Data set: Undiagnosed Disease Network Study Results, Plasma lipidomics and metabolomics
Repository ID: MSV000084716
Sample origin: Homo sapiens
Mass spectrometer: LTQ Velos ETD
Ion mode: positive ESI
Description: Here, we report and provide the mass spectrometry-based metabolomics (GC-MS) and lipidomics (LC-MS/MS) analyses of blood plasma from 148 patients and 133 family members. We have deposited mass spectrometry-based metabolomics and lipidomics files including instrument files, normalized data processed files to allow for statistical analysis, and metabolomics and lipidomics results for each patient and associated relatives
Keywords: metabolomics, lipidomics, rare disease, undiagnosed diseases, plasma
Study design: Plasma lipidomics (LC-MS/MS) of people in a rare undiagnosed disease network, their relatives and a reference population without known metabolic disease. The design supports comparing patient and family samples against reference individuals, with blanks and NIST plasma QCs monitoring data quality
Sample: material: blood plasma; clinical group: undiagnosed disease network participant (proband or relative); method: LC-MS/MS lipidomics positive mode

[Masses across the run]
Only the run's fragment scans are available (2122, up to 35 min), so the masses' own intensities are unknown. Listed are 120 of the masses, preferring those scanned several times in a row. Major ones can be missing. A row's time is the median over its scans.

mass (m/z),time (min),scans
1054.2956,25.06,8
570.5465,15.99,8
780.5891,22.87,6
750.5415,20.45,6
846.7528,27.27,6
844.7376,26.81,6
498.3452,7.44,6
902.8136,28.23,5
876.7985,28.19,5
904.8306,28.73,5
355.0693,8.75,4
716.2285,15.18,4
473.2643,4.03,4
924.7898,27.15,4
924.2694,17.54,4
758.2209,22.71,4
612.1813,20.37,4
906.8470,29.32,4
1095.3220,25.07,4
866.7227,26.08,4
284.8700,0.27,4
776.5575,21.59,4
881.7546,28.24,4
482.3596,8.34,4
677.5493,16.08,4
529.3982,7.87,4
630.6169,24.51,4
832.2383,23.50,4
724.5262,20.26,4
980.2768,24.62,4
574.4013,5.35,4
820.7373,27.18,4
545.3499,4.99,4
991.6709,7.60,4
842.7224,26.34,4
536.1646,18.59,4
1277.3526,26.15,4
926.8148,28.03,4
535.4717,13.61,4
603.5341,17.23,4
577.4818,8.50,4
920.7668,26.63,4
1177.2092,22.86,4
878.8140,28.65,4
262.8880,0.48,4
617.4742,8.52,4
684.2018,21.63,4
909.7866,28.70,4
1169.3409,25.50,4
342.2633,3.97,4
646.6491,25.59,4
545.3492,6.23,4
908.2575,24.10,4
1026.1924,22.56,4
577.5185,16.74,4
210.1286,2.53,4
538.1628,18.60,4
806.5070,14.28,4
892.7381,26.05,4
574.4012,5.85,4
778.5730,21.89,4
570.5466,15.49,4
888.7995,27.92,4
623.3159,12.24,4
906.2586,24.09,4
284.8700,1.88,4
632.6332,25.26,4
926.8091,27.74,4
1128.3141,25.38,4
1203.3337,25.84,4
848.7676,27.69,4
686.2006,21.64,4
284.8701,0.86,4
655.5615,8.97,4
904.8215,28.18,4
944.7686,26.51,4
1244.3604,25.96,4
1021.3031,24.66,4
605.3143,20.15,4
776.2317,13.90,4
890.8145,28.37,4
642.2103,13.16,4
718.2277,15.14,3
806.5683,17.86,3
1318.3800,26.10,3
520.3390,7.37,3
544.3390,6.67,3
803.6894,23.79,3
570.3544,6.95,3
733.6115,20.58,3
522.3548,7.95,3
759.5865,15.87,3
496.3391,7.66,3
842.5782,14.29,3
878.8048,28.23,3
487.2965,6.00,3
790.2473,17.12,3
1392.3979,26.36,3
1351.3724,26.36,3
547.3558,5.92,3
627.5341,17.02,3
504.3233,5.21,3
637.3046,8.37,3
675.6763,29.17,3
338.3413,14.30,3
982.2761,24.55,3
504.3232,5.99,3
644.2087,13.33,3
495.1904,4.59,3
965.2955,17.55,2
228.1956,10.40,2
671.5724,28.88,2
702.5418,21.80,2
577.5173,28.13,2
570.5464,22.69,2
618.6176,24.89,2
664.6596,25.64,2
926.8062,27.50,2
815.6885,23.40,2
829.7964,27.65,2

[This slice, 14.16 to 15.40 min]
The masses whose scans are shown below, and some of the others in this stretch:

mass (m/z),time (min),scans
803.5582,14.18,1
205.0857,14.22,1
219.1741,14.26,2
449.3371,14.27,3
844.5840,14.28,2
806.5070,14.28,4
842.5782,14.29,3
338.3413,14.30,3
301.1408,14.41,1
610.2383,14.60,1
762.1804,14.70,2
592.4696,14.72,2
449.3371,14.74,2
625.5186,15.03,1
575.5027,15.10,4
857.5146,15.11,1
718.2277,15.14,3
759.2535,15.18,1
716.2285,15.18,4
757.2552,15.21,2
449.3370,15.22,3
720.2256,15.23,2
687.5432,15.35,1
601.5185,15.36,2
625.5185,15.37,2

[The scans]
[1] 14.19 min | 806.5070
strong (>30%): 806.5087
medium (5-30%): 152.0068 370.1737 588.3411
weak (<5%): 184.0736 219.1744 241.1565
Tentatively CC(C)Cc1cc(Cn2c(=O)n(Cc3cc(CC(C)C)c(O)c(C(C)(C)C)c3)c(=O)n(Cc3cc(CC(C)C)c(O)c(C(C)(C)C)c3)c2=O)cc(C(C)(C)C)c1O or a related isomer (C48H69N3O6, [M+Na]+).
Fragment ions: 152.0068: C3H3N3NaO3+; 219.1744: C15H23O+; 241.1565: C15H22NaO+; 370.1737: C18H25N3NaO4+; 806.5087: C48H69N3NaO6+ precursor

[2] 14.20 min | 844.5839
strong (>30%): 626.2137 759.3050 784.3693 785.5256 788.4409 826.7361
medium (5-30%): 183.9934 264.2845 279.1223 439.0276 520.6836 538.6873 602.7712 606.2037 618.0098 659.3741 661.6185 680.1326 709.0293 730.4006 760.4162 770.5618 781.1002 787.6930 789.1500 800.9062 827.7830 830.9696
Ion formula probably C49H83NO8P+. Some main peaks are unassigned, so the spectrum may be mixed.

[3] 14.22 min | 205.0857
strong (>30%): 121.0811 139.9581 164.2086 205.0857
Ion formula probably C12H13O3+.

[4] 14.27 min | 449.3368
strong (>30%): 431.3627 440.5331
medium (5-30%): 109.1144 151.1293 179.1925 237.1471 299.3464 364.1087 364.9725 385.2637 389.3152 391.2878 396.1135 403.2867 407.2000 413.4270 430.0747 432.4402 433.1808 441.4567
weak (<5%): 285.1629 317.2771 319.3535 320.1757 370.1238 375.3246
Ion formula probably C26H45N2O4+. A better scan would help confirm this. Some main peaks are unassigned, so the spectrum may be mixed.

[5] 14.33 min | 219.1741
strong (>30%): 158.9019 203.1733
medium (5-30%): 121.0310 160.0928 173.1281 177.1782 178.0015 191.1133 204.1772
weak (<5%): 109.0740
Ion formula probably C15H23O+. A better scan would help confirm this. Some main peaks are unassigned, so the spectrum may be mixed.

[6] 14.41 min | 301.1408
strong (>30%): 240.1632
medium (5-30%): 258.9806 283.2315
The ion is C16H22NaO4+. Another ion of the same compound would help confirm this. Some main peaks are unassigned, so the spectrum may be mixed.

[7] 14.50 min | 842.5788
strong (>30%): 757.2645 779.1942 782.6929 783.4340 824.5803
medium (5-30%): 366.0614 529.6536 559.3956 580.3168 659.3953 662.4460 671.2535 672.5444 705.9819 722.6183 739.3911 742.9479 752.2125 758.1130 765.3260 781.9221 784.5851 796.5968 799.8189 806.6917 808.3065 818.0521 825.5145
Ion formula probably C50H76N5O6+. Another ion of the same compound would help confirm this. Some main peaks are unassigned, so the spectrum may be mixed.

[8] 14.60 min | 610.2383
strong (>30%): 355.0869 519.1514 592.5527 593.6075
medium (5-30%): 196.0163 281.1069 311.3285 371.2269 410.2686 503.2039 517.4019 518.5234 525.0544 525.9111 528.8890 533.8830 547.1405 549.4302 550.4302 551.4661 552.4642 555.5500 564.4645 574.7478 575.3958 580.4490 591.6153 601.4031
Reads as siloxane background ion. A better scan would help confirm this.

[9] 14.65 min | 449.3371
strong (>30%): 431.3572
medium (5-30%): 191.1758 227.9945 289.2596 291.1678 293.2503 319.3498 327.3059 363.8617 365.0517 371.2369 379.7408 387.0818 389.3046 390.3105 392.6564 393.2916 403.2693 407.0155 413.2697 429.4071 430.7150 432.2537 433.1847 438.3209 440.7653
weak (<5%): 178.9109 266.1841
Ion formula probably C26H45N2O4+. A better scan would help confirm this. Some main peaks are unassigned, so the spectrum may be mixed.

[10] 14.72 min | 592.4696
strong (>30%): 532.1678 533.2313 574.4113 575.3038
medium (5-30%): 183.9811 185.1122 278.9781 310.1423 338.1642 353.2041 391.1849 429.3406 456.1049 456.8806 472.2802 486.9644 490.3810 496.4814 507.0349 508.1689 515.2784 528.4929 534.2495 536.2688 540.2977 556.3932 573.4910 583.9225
The ion is C32H67NO6P+. A better scan would help confirm this. Some main peaks are unassigned, so the spectrum may be mixed.

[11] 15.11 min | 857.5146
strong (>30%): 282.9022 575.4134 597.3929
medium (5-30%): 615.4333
Ion formula probably C43H79NaO13P+. A better scan would help confirm this.
Fragment ions: 597.3929: C33H58O7P+

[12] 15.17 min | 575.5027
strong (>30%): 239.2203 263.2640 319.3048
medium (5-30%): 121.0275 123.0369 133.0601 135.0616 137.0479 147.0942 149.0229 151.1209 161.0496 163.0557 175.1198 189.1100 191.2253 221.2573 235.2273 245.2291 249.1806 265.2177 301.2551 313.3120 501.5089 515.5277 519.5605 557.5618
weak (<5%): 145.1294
The ion is C37H67O4+. A better scan would help confirm this. Some main peaks are unassigned, so the spectrum may be mixed.

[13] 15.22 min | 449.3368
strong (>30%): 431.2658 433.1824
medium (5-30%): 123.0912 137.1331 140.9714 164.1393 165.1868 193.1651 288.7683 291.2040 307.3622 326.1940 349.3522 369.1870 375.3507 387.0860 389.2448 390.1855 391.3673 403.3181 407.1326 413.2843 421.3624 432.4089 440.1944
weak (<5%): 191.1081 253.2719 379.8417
Ion formula probably C26H45N2O4+. A better scan would help confirm this. Some main peaks are unassigned, so the spectrum may be mixed.

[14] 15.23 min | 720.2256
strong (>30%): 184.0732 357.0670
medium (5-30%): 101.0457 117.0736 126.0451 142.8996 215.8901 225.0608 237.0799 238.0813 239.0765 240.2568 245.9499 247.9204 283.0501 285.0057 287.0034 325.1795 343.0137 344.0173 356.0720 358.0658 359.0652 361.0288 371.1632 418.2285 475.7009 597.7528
Candidate ion formulas, none certain: C29H42N3O16S+, score 0.10. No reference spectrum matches.

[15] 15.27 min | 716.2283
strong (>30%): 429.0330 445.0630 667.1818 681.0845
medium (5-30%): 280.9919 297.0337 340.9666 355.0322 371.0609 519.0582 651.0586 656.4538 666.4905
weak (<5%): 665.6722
Reads as siloxane background ion. A better scan would help confirm this.

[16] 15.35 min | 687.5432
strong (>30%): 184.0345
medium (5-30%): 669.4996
The ion is C38H76N2O6P+. A better scan would help confirm this. Some main peaks are unassigned, so the spectrum may be mixed.

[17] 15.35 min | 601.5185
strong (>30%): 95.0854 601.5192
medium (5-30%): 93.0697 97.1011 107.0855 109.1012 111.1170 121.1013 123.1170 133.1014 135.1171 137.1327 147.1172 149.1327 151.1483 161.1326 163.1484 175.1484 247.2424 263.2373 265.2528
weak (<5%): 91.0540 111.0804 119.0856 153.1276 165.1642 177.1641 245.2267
Likely formula C39H70O5 ([M+H-H2O]+, ion C39H69O4+).
Fragment ions: 91.0540: C7H7+; 93.0697: C7H9+; 95.0854: C7H11+; 97.1011: C7H13+; 107.0855: C8H11+; 109.1012: C8H13+; 111.0804: C7H11O+; 111.1170: C8H15+; 119.0856: C9H11+; 121.1013: C9H13+; 123.1170: C9H15+; 133.1014: C10H13+; 135.1171: C10H15+; 137.1327: C10H17+; 147.1172: C11H15+; 149.1327: C11H17+; 151.1483: C11H19+; 153.1276: C10H17O+; 161.1326: C12H17+; 163.1484: C12H19+; 165.1642: C12H21+; 175.1484: C13H19+; 177.1641: C13H21+; 245.2267: C18H29+; 247.2424: C18H31+; 263.2373: C18H31O+; 265.2528: C18H33O+; 601.5192: C39H69O4+ precursor

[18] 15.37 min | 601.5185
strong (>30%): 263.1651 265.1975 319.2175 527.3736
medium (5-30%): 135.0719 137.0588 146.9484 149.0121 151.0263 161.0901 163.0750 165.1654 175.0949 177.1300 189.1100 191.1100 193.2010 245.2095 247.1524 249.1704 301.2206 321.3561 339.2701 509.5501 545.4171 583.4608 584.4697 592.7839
Ion formula probably C39H69O4+. A better scan would help confirm this.

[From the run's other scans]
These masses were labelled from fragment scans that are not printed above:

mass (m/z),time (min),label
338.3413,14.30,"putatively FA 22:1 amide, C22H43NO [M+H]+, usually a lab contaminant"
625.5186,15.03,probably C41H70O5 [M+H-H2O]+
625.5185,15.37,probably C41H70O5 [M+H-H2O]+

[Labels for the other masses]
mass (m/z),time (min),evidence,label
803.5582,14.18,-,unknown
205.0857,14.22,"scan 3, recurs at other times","tentatively C12H13O3+ (perhaps background, or a peak's tail)"
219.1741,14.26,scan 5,tentatively C15H23O+ (the spectrum may be mixed)
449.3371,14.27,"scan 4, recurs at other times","tentatively C26H45N2O4+ (the spectrum may be mixed) (perhaps background, or a peak's tail)"
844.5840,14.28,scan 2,tentatively C49H83NO8P+ (the spectrum may be mixed)
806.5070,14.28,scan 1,"tentatively CC(C)Cc1cc(Cn2c(=O)n(Cc3cc(CC(C)C)c(O)c(C(C)(C)C)c3)c(=O)n(Cc3cc(CC(C)C)c(O)c(C(C)(C)C)c3)c2=O)cc(C(C)(C)C)c1O or an isomer, C48H69N3O6 [M+Na]+, usually a lab contaminant"
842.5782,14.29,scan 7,tentatively C50H76N5O6+ (the spectrum may be mixed)
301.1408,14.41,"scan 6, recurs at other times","probably C16H22NaO4+ (the spectrum may be mixed) (perhaps background, or a peak's tail)"
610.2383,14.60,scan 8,probably a siloxane background ion
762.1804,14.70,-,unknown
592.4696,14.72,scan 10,probably C32H67NO6P+ (the spectrum may be mixed)
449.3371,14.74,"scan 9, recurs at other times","tentatively C26H45N2O4+ (the spectrum may be mixed) (perhaps background, or a peak's tail)"
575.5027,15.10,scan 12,probably C37H67O4+ (the spectrum may be mixed)
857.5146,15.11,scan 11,tentatively C43H79NaO13P+
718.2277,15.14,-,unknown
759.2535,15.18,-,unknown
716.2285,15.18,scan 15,probably a siloxane background ion
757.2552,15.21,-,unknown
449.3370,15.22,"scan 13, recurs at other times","tentatively C26H45N2O4+ (the spectrum may be mixed) (perhaps background, or a peak's tail)"
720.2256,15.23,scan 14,unknown
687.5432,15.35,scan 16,probably C38H76N2O6P+ (the spectrum may be mixed)
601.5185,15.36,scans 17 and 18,probably C39H70O5 [M+H-H2O]+